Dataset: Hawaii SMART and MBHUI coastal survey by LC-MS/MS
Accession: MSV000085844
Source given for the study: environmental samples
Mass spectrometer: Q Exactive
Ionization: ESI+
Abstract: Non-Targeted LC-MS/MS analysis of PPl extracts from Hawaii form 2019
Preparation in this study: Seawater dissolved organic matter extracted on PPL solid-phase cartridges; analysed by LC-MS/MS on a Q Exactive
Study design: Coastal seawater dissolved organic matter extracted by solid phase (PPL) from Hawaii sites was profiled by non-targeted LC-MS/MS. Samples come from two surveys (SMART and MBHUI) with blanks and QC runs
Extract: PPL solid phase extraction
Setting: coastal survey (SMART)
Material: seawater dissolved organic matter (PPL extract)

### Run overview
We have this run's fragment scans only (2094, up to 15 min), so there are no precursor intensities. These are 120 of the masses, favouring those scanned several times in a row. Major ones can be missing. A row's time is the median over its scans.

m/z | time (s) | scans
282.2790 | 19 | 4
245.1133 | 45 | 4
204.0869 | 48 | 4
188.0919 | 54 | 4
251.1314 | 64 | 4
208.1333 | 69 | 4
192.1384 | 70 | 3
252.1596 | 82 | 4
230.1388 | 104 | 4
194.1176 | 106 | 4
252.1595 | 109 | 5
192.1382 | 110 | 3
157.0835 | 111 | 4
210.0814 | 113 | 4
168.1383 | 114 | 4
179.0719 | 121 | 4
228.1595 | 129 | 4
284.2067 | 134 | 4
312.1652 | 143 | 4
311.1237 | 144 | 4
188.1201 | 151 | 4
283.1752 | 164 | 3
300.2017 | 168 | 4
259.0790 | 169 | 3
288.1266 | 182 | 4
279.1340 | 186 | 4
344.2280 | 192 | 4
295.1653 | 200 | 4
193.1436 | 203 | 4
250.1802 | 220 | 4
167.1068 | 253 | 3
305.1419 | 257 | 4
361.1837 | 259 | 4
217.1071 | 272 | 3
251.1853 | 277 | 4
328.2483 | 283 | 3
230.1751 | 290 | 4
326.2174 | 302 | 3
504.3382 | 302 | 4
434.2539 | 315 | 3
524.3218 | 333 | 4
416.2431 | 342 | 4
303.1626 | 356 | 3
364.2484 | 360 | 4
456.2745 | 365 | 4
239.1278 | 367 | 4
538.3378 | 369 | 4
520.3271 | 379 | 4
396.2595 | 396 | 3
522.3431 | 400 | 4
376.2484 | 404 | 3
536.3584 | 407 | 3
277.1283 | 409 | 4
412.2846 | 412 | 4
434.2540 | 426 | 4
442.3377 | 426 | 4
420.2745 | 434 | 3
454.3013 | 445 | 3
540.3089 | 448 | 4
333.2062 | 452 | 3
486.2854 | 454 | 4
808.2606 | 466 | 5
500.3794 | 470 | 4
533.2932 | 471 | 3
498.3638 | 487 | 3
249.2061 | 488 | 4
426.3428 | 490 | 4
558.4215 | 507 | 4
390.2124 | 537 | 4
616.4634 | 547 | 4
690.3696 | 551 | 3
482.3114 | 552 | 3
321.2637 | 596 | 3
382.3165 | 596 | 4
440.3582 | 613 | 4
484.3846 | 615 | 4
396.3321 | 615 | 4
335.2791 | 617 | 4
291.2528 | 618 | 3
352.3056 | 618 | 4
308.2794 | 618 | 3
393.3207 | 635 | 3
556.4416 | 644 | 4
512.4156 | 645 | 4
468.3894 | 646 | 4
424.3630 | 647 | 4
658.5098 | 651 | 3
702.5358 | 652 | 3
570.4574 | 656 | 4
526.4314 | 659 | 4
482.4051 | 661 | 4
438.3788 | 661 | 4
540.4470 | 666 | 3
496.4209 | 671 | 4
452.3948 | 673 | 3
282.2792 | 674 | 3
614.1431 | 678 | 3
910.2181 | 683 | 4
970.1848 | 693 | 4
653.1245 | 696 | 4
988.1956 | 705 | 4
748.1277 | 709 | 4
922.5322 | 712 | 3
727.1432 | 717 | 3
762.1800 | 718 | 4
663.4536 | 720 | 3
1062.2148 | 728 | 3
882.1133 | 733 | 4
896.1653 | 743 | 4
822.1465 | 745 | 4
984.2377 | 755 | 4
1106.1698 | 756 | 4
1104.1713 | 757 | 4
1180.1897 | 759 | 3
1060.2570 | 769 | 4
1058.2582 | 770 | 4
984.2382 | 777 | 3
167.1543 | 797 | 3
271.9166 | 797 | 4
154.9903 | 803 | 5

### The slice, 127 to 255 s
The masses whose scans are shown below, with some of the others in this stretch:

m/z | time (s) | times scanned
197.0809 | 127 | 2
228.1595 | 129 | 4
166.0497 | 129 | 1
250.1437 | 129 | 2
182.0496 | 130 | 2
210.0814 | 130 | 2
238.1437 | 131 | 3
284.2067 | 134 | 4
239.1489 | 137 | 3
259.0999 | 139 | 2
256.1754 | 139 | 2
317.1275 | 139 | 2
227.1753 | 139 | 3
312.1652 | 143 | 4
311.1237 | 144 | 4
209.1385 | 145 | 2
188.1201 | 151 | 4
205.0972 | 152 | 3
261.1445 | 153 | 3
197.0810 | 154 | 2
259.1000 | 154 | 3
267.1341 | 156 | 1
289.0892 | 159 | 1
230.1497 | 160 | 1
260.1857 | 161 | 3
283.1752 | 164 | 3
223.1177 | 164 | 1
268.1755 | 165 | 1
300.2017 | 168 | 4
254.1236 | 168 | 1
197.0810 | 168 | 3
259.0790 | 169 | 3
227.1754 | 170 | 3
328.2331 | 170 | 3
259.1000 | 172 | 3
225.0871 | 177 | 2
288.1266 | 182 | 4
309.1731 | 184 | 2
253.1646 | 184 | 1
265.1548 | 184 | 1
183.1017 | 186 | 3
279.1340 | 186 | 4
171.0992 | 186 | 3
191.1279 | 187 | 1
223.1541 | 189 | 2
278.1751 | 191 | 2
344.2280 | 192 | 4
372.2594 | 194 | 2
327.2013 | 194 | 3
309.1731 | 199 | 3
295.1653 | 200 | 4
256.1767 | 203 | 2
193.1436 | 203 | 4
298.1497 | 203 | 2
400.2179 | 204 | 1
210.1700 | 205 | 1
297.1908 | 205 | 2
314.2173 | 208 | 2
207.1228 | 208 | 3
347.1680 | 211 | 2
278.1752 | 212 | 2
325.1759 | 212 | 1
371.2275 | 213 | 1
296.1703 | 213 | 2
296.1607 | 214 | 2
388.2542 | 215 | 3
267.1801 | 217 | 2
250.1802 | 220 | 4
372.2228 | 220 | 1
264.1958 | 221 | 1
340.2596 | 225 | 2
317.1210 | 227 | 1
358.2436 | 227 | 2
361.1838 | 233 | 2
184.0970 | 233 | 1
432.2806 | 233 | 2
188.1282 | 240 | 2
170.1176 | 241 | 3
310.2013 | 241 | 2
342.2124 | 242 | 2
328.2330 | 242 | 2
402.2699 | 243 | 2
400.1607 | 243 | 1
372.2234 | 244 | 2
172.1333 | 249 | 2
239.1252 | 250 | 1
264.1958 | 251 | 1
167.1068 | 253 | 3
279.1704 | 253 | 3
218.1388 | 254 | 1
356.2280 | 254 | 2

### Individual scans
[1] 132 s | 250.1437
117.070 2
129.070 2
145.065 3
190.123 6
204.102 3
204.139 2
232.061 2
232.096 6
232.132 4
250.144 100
Composition C14H20NO3+; not identified further.
Peaks: 250.144 C14H20NO3+ precursor; 204.139 C13H18NO+ (loss of CH2O2); 204.102 C12H14NO2+ (loss of C2H6O); 190.123 C12H16NO+ (loss of C2H4O2); 145.065 C10H9O+; 129.070 C10H9+; 117.070 C9H9+

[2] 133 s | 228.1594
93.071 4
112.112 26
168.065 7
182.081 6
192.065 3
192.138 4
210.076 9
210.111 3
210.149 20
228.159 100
Composition C12H22NO3+; not identified further.
Peaks: 228.159 C12H22NO3+ precursor; 210.149 C12H20NO2+ (loss of H2O); 192.138 C12H18NO+ (loss of 2 H2O); 112.112 C7H14N+; 93.071 C7H9+

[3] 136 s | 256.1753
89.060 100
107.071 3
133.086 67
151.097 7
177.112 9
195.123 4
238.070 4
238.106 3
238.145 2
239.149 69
Best structure, with high confidence: pentaethylene glycol, OCCOCCOCCOCCOCCO (C10H22O6, [M+NH4]+). Likely class: Organooxygen compounds.
Chance of each structure for C10H22O6 [M+NH4]+: 91% pentaethylene glycol, OCCOCCOCCOCCOCCO; 9% something else
Peaks: 239.149 C10H23O6+ (loss of NH3); 195.123 C8H19O5+ (piece *OCCOCCOCCOCCO); 177.112 C8H17O4+ (piece *CCOCCOCCOCCO); 151.097 C6H15O4+ (piece *OCCOCCOCCO); 133.086 C6H13O3+ (piece *CCOCCOCCO); 89.060 C4H9O2+ (piece *CCOCCO)

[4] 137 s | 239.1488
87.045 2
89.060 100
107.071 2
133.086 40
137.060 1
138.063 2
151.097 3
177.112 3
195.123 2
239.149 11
Appears at about the same time as scan 3, and together they fit one molecule, C10H22O6, as [M+NH4]+ there and [M+H]+ here. That would make the ion C10H23O6+.
Peaks: 239.149 C10H23O6+ precursor; 133.086 C6H13O3+; 89.060 C4H9O2+

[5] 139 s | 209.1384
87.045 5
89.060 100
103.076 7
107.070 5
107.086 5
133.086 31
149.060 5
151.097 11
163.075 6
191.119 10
C9H21O5+; most likely C9H20O5 as [M+H]+. No structure assigned. Likely class: Organooxygen compounds.
Peaks: 151.097 C6H15O4+ (loss of C3H6O); 133.086 C6H13O3+ (loss of C3H8O2); 107.086 C8H11+; 107.070 C4H11O3+; 103.076 C5H11O2+; 89.060 C4H9O2+; 87.045 C4H7O2+

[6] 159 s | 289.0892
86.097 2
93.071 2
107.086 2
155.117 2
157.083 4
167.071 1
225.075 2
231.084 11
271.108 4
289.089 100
Small ions: 107.086 C8H11+, 93.071 C7H9+, 86.097 C5H12N+. Possible markers: 86.097 (leucine or isoleucine immonium).

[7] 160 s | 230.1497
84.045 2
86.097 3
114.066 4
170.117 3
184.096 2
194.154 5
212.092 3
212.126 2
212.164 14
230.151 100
Small ions: 114.066 C4H8N3O+, 86.097 C5H12N+, 84.045 C4H6NO+. Possible markers: 86.097 (leucine or isoleucine immonium).

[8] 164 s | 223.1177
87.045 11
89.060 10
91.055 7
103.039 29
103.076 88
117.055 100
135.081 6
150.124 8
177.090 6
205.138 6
C9H19O6+; most likely C9H18O6 as [M+H]+. No structure assigned.
Peaks: 117.055 C5H9O3+; 103.076 C5H11O2+; 103.039 C4H7O3+; 91.055 C7H7+; 89.060 C4H9O2+; 87.045 C4H7O2+

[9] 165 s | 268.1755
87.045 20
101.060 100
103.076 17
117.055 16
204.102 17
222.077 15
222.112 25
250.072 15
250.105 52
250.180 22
Small ions: 103.076 C5H11O2+.

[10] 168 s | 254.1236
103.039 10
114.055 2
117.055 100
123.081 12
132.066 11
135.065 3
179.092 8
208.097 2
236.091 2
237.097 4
C9H20NO7+; most likely C9H16O7 as [M+NH4]+. No structure assigned. Likely class: Carboxylic acids and derivatives.
Peaks: 179.092 C7H15O5+ (loss of C2H5NO2); 123.081 C8H11O+; 117.055 C5H9O3+; 103.039 C4H7O3+

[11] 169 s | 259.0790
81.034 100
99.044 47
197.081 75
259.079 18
Appears at about the same time as scan 10, and the two masses fit one molecule, C9H16O7, as [M+NH4]+ there and [M+Na]+ here. The ion is then C9H16NaO7+.
Peaks: 259.079 C9H16NaO7+ precursor; 99.044 C5H7O2+; 81.034 C5H5O+

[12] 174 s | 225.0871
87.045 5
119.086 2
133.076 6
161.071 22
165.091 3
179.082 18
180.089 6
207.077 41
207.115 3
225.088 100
C10H13N2O4+; most likely C10H12N2O4 as [M+H]+. No structure assigned.
Peaks: 225.088 C10H13N2O4+ precursor; 207.077 C10H11N2O3+ (loss of H2O); 180.089 C9H12N2O2+•; 179.082 C9H11N2O2+ (loss of CH2O2); 161.071 C9H9N2O+ (loss of CH2O2 + H2O); 133.076 C8H9N2+ (loss of C2H4O4); 119.086 C9H11+; 87.045 C4H7O2+

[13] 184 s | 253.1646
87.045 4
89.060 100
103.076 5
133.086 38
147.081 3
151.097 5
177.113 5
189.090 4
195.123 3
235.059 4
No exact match. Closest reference: Tetraethyleneglycol monobutyl ether, CCCCOCCOCCOCCOCCO ([M+H]+ 251.1853), shifted by +1.9793 (+O -CH2). Likely C11H24O6, observed as [M+H]+. The link is tentative.
Peaks: 195.123 C8H19O5+ (loss of C3H6O); 177.113 C8H17O4+ (loss of C3H8O2); 151.097 C6H15O4+; 133.086 C6H13O3+; 103.076 C5H11O2+; 89.060 C4H9O2+; 87.045 C4H7O2+

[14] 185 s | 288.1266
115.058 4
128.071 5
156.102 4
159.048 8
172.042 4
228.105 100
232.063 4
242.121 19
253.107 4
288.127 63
Formula C13H21NO4S ([M+H]+), rings plus double bonds: 4. No structure assigned.
Peaks: 288.127 C13H22NO4S+ precursor; 242.121 C12H20NO2S+ (loss of CH2O2); 232.063 C9H14NO4S+ (loss of C4H8); 228.105 C11H18NO2S+ (loss of C2H4O2); 159.048 C7H11O2S+; 128.071 C6H10NO2+

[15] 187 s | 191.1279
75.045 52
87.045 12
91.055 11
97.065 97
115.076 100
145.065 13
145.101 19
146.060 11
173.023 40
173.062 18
Composition C9H19O4+; not identified further.
Peaks: 115.076 C6H11O2+ (loss of C3H8O2); 97.065 C6H9O+; 91.055 C7H7+; 87.045 C4H7O2+; 75.045 C3H7O2+

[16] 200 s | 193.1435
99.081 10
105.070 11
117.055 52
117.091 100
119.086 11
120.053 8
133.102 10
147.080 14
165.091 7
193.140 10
C9H21O4+; most likely C9H20O4 as [M+H]+. No structure assigned.
Peaks: 117.091 C6H13O2+ (loss of C3H8O2); 105.070 C8H9+; 99.081 C6H11O+

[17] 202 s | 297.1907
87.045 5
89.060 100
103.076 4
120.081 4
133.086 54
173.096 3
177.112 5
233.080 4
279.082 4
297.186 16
Composition C13H29O7+; not identified further. Likely class: Organooxygen compounds.
Peaks: 177.112 C8H17O4+; 133.086 C6H13O3+; 103.076 C5H11O2+; 89.060 C4H9O2+; 87.045 C4H7O2+

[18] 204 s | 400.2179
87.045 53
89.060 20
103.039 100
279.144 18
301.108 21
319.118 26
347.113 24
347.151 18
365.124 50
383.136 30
C16H34NO10+; most likely C16H30O10 as [M+NH4]+. No structure assigned.
Peaks: 279.144 C12H23O7+; 103.039 C4H7O3+; 89.060 C4H9O2+; 87.045 C4H7O2+

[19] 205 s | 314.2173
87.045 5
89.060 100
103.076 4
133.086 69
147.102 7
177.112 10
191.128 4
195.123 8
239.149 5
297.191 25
C13H32NO7+; most likely C13H28O7 as [M+NH4]+. No structure assigned.
Peaks: 297.191 C13H29O7+ (loss of NH3); 239.149 C10H23O6+ (loss of C3H9NO); 195.123 C8H19O5+; 147.102 C7H15O3+; 133.086 C6H13O3+; 89.060 C4H9O2+; 87.045 C4H7O2+

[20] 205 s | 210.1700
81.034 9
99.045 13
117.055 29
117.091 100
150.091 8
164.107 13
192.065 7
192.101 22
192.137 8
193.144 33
Comes out with scan 16, and together they fit one molecule, C9H20O4, as [M+H]+ there and [M+NH4]+ here. So this ion is probably C9H24NO4+.
Peaks: 193.144 C9H21O4+ (loss of NH3); 117.091 C6H13O2+; 99.045 C5H7O2+; 81.034 C5H5O+

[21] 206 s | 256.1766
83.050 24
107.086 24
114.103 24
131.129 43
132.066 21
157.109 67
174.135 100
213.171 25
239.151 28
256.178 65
C11H22N5O2+; most likely C11H21N5O2 as [M+H]+. No structure assigned.
Chance of each structure for C11H21N5O2 [M+H]+: 19% CC(C)=CC(=O)NC(=N)NCCCCNC(N)=O (in silico); 81% something else
Peaks: 256.178 C11H22N5O2+ precursor; 239.151 C11H19N4O2+ (loss of NH3); 213.171 C10H21N4O+ (loss of HNCO); 174.135 C6H16N5O+ (loss of C5H6O); 157.109 C6H13N4O+ (loss of C5H9NO); 131.129 C5H15N4+; 114.103 C5H12N3+; 107.086 C8H11+; 83.050 C5H7O+

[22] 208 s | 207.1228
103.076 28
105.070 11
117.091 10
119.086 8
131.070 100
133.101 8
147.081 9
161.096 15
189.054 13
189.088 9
Tentative composition C9H19O5+.
Chance of each structure for C9H18O5 [M+H]+: 13% 2-(2-hydroxypropoxy)propyl 2-hydroxypropanoate, CC(O)COC(C)COC(=O)C(C)O; 5% CC(O)COCC(C)OC(=O)C(C)O (in silico); 82% something else
Peaks: 131.070 C6H11O3+ (loss of C3H8O2); 117.091 C6H13O2+ (loss of C3H6O3); 105.070 C8H9+; 103.076 C5H11O2+

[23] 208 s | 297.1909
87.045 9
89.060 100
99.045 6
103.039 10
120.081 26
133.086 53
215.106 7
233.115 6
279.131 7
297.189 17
Appears at about the same time as scan 19, and the two masses fit one molecule, C13H28O7, as [M+NH4]+ there and [M+H]+ here. From this scan alone: Candidate ion formulas, none certain: C13H29O7+ 0.73. If right, neutral C13H28O7, [M+H]+. If C13H29O7+: assigned product ions: 133.086 C6H13O3+, 103.039 C4H7O3+, 99.045 C5H7O2+, 89.060 C4H9O2+, 87.045 C4H7O2+.

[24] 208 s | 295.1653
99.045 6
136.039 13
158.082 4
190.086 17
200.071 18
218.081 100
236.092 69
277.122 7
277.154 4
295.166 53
Composition C15H23N2O4+; not identified further.
Peaks: 295.166 C15H23N2O4+ precursor; 236.092 C12H14NO4+ (loss of C3H9N); 218.081 C12H12NO3+; 200.071 C12H10NO2+; 190.086 C11H12NO2+; 158.082 C7H12NO3+; 136.039 C7H6NO2+; 99.045 C5H7O2+

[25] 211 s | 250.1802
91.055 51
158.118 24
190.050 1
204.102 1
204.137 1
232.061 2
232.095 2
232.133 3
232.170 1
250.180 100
C15H24NO2+; most likely C15H24NO2 as [M]+. No structure assigned.
Chance of each structure: 21% C[N+](C)(CCCCCC(=O)O)Cc1ccccc1 as [M]+ (in silico); 3% 8-(benzylamino)octanoic acid, O=C(O)CCCCCCCNCc1ccccc1 as [M+H]+; 76% something else
Peaks: 250.180 C15H24NO2+ precursor; 158.118 C8H16NO2+ (loss of C7H8); 91.055 C7H7+

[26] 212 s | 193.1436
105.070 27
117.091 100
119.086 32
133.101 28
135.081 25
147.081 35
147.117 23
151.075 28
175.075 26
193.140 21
C9H21O4+; most likely C9H20O4 as [M+H]+. No structure assigned.

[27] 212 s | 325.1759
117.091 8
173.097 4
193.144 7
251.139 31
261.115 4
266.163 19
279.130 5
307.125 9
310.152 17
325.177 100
Likely calcium adduct ion: CaC10H29N4O5+.

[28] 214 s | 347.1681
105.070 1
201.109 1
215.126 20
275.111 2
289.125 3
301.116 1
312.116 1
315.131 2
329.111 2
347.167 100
Neutral losses: C5H8O4 to 215.126. Small ions: 105.070 C8H9+.

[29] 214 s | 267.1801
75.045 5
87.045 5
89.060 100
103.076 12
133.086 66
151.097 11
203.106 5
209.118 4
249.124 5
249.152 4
C12H27O6+; most likely C12H26O6 as [M+H]+. No structure assigned.
Peaks: 151.097 C6H15O4+; 133.086 C6H13O3+; 103.076 C5H11O2+; 89.060 C4H9O2+; 87.045 C4H7O2+; 75.045 C3H7O2+

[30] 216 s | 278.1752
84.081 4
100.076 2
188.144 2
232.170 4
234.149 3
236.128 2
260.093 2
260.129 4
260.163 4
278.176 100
Composition C16H24NO3+; not identified further.
Peaks: 278.176 C16H24NO3+ precursor; 236.128 C13H18NO3+ (loss of C3H6); 234.149 C14H20NO2+ (loss of C2H4O); 232.170 C15H22NO+ (loss of CH2O2); 188.144 C13H18N+ (loss of C3H6O3); 100.076 C5H10NO+; 84.081 C5H10N+

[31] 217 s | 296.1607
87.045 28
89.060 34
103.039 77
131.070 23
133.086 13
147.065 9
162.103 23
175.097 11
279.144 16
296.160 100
Candidate ion formulas, none certain: C14H22N3O4+ 0.50. If right, neutral C14H21N3O4, [M+H]+. If C14H22N3O4+: fragments: 175.097 C8H15O4+, 162.103 C9H12N3+, 147.065 C6H11O4+, 131.070 C6H11O3+, 103.039 C4H7O3+, 87.045 C4H7O2+.

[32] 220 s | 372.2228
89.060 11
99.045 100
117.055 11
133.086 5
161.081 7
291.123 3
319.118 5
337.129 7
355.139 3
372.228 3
C15H34NO9+; most likely C15H30O9 as [M+NH4]+. No structure assigned. Likely class: Carboxylic acids and derivatives.
Peaks: 372.228 C15H34NO9+ precursor; 161.081 C7H13O4+; 133.086 C6H13O3+; 117.055 C5H9O3+; 99.045 C5H7O2+; 89.060 C4H9O2+

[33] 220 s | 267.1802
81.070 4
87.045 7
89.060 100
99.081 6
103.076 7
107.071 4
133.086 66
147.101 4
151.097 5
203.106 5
C12H27O6+; most likely C12H26O6 as [M+H]+. No structure assigned.
Peaks: 151.097 C6H15O4+; 133.086 C6H13O3+; 103.076 C5H11O2+; 99.081 C6H11O+; 89.060 C4H9O2+; 87.045 C4H7O2+; 81.070 C6H9+

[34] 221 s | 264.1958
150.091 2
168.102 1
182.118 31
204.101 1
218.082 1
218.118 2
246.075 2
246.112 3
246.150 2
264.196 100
Tentative composition C16H26NO2+.
Peaks: 264.196 C16H26NO2+ precursor; 182.118 C10H16NO2+ (loss of C6H10); 150.091 C9H12NO+

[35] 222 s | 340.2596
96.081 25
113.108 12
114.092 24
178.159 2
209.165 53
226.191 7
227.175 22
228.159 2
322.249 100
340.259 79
[M+H]+ of C18H33N3O3, probably O=C1CCCCCNC(=O)CCCCCNC(=O)CCCCCN1. Likely class: Lactams.
Chance of each structure for C18H33N3O3 [M+H]+: 75% O=C1CCCCCNC(=O)CCCCCNC(=O)CCCCCN1; 25% something else
Peaks: 340.259 C18H34N3O3+ precursor; 322.249 C18H32N3O2+ (loss of H2O); 227.175 C12H23N2O2+; 226.191 C12H24N3O+; 209.165 C12H21N2O+; 114.092 C6H12NO+; 113.108 C6H13N2+; 96.081 C6H10N+

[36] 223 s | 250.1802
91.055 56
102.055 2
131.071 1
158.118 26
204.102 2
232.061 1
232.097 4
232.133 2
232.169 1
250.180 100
C15H24NO2+; most likely C15H24NO2 as [M]+. No structure assigned.
Chance of each structure: 21% C[N+](C)(CCCCCC(=O)O)Cc1ccccc1 as [M]+ (in silico); 3% 8-(benzylamino)octanoic acid, O=C(O)CCCCCCCNCc1ccccc1 as [M+H]+; 76% something else
Peaks: 250.180 C15H24NO2+ precursor; 158.118 C8H16NO2+ (loss of C7H8); 102.055 C4H8NO2+; 91.055 C7H7+

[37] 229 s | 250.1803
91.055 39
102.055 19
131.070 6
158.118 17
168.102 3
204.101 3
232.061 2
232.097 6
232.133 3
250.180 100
[M+H]+ of C15H23NO2; best candidate, uncertain: 6-(1-phenylpropan-2-ylamino)hexanoic acid, CC(Cc1ccccc1)NCCCCCC(=O)O.
Chance of each structure for C15H23NO2 [M+H]+: 52% 6-(1-phenylpropan-2-ylamino)hexanoic acid, CC(Cc1ccccc1)NCCCCCC(=O)O; 5% 4-methyl-2-(1-phenylpropan-2-ylamino)pentanoic acid, CC(C)CC(NC(C)Cc1ccccc1)C(=O)O; 43% something else
Peaks: 250.180 C15H24NO2+ precursor; 168.102 C9H14NO2+ (loss of C6H10); 158.118 C8H16NO2+ (loss of C7H8); 102.055 C4H8NO2+; 91.055 C7H7+

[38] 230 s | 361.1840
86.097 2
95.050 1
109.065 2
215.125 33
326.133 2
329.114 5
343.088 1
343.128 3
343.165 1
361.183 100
Neutral losses: C6H10O4 to 215.125. Small ions: 86.097 C5H12N+.

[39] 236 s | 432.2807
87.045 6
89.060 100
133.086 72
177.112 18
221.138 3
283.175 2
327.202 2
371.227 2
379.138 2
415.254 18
[M+NH4]+ of C18H38O10, probably Nonaethylene glycol, OCCOCCOCCOCCOCCOCCOCCOCCOCCO. Likely class: Organooxygen compounds.
Chance of each structure for C18H38O10 [M+NH4]+: 88% Nonaethylene glycol, OCCOCCOCCOCCOCCOCCOCCOCCOCCO; 12% something else
Peaks: 415.254 C18H39O10+ (loss of NH3); 177.112 C8H17O4+ (piece *CCOCCOCCOCCO); 133.086 C6H13O3+ (piece *CCOCCOCCO); 89.060 C4H9O2+ (piece *CCOCCO); 87.045 C4H7O2+

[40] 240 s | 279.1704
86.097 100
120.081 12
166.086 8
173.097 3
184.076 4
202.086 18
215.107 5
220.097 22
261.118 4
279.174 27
C15H23N2O3+; most likely C15H22N2O3 as [M+H]+. No structure assigned. Likely class: Carboxylic acids and derivatives.
Peaks: 279.174 C15H23N2O3+ precursor; 220.097 C12H14NO3+ (loss of C3H9N); 215.107 C14H15O2+; 202.086 C12H12NO2+; 184.076 C12H10NO+; 166.086 C9H12NO2+; 120.081 C8H10N+; 86.097 C5H12N+

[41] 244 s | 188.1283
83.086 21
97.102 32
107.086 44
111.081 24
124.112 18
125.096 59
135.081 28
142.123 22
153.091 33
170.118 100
[M+H]+ of C9H17NO3; best candidate, uncertain: 9-amino-9-oxononanoic acid, NC(=O)CCCCCCCC(=O)O. Likely class: Fatty Acyls.
Chance of each structure for C9H17NO3 [M+H]+: 53% 9-amino-9-oxononanoic acid, NC(=O)CCCCCCCC(=O)O; 7% 8-amino-7-oxononanoic acid, CC(N)C(=O)CCCCCC(=O)O; 5% 8-amino-2-methyl-8-oxooctanoic acid, CC(CCCCCC(N)=O)C(=O)O; 35% something else
Peaks: 170.118 C9H16NO2+ (loss of H2O); 153.091 C9H13O2+ (loss of H2O + NH3); 142.123 C8H16NO+ (loss of CH2O2); 135.081 C9H11O+ (loss of 2 H2O + NH3); 125.096 C8H13O+ (loss of CH5NO2); 124.112 C8H14N+ (loss of CH2O2 + H2O); 111.081 C7H11O+ (loss of C2H7NO2); 107.086 C8H11+; 97.102 C7H13+ (loss of C2H5NO3); 83.086 C6H11+

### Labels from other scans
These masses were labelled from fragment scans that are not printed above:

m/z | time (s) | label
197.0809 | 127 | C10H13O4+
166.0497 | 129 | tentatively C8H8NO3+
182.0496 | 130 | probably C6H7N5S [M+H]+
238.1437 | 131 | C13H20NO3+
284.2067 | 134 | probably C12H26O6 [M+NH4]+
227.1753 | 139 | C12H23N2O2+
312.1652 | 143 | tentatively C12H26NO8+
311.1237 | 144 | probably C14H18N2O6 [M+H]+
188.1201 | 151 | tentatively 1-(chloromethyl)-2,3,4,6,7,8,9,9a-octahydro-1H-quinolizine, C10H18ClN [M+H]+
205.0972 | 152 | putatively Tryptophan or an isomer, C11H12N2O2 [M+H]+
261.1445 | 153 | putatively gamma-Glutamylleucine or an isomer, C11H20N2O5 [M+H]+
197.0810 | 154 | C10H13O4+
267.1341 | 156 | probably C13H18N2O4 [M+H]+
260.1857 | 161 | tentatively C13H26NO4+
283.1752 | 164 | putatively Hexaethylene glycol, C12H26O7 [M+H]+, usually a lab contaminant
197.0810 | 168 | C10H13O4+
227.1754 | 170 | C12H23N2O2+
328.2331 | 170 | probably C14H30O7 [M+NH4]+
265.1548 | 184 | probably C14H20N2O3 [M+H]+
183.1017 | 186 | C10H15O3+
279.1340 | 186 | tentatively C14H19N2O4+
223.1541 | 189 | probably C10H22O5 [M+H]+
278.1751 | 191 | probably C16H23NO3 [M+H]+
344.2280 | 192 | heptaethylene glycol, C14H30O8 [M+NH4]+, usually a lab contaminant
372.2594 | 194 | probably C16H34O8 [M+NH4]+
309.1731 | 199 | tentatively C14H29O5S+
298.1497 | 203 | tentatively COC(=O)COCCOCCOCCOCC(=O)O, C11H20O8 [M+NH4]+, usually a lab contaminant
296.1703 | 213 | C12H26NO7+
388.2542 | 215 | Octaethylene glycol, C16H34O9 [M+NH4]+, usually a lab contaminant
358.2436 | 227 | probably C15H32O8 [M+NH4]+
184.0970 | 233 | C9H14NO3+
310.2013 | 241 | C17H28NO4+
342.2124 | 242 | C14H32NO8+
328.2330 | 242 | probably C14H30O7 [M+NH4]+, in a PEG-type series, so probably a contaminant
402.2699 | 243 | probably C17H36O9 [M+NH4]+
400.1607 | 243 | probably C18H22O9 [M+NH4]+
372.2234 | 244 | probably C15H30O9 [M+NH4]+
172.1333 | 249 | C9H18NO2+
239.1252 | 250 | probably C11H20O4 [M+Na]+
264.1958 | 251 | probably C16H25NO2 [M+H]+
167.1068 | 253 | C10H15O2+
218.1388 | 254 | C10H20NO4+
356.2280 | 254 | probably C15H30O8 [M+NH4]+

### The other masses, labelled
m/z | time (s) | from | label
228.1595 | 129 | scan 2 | C12H22NO3+
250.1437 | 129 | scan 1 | C14H20NO3+
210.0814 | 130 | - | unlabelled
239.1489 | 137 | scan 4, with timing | probably [M+H]+ of the molecule that gives 256.1754 (pentaethylene glycol), usually a lab contaminant
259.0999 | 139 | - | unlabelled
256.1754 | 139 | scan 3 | pentaethylene glycol, C10H22O6 [M+NH4]+, usually a lab contaminant
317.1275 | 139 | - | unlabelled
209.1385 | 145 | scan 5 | probably C9H20O5 [M+H]+
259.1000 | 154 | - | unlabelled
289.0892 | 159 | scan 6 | unlabelled
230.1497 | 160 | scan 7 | unlabelled
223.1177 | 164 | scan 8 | probably C9H18O6 [M+H]+
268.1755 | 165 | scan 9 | unlabelled
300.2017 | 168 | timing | probably [M+NH4]+ of the molecule that gives 283.1752 (putatively Hexaethylene glycol), usually a lab contaminant
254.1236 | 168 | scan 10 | probably C9H16O7 [M+NH4]+
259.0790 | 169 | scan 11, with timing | probably [M+Na]+ of the molecule that gives 254.1236 (C9H16O7)
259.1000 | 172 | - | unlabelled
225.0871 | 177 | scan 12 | probably C10H12N2O4 [M+H]+
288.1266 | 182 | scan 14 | probably C13H21NO4S [M+H]+
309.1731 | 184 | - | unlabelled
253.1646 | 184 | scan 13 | probably C11H24O6 [M+H]+
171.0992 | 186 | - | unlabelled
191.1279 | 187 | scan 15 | C9H19O4+
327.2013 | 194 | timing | probably [M+H]+ of the molecule that gives 344.2280 (heptaethylene glycol), usually a lab contaminant
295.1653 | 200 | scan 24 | C15H23N2O4+
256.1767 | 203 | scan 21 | probably C11H21N5O2 [M+H]+
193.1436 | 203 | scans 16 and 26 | probably C9H20O4 [M+H]+
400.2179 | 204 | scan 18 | probably C16H30O10 [M+NH4]+
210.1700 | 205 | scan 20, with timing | probably [M+NH4]+ of the molecule that gives 193.1436 (C9H20O4)
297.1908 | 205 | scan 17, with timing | probably [M+H]+ of the molecule that gives 314.2173 (C13H28O7)
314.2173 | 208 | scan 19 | probably C13H28O7 [M+NH4]+
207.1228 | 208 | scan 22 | tentatively C9H19O5+
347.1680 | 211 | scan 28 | unlabelled
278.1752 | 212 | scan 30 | C16H24NO3+
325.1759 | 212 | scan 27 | probably a calcium adduct ion
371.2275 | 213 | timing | probably [M+H]+ of the molecule that gives 388.2542 (Octaethylene glycol), usually a lab contaminant
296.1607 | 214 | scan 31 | unlabelled
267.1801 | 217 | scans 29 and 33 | probably C12H26O6 [M+H]+
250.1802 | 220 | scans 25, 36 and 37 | tentatively 6-(1-phenylpropan-2-ylamino)hexanoic acid, C15H23NO2 [M+H]+
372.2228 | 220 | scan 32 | probably C15H30O9 [M+NH4]+
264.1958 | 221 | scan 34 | tentatively C16H26NO2+
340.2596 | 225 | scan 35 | likely O=C1CCCCCNC(=O)CCCCCNC(=O)CCCCCN1, C18H33N3O3 [M+H]+, usually a lab contaminant
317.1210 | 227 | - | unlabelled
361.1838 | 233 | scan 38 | unlabelled
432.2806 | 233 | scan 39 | likely Nonaethylene glycol, C18H38O10 [M+NH4]+, usually a lab contaminant
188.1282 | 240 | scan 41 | tentatively 9-amino-9-oxononanoic acid, C9H17NO3 [M+H]+
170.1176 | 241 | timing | probably [M+H-H2O]+ of the molecule that gives 188.1282 (tentatively 9-amino-9-oxononanoic acid)
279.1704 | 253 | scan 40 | probably C15H22N2O3 [M+H]+

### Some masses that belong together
- At 139 s, 2 masses probably come from one molecule, pentaethylene glycol (C10H22O6), usually a lab contaminant: 256.1754 [M+NH4]+ and 239.1489 [M+H]+.
- At 164 s, 2 masses probably come from one molecule, putatively Hexaethylene glycol (C12H26O7), usually a lab contaminant: 283.1752 [M+H]+ and 300.2017 [M+NH4]+.
- At 168 s, 2 masses probably come from one molecule, C9H16O7: 254.1236 [M+NH4]+ and 259.0790 [M+Na]+.
- At 192 s, 2 masses probably come from one molecule, heptaethylene glycol (C14H30O8), usually a lab contaminant: 344.2280 [M+NH4]+ and 327.2013 [M+H]+.
- At 203 s, 2 masses probably come from one molecule, C9H20O4: 193.1436 [M+H]+ and 210.1700 [M+NH4]+.
- At 208 s, 2 masses probably come from one molecule, C13H28O7: 314.2173 [M+NH4]+ and 297.1908 [M+H]+.
- At 215 s, 2 masses probably come from one molecule, Octaethylene glycol (C16H34O9), usually a lab contaminant: 388.2542 [M+NH4]+ and 371.2275 [M+H]+.
- At 240 s, 2 masses probably come from one molecule, tentatively 9-amino-9-oxononanoic acid (C9H17NO3): 188.1282 [M+H]+ and 170.1176 [M+H-H2O]+.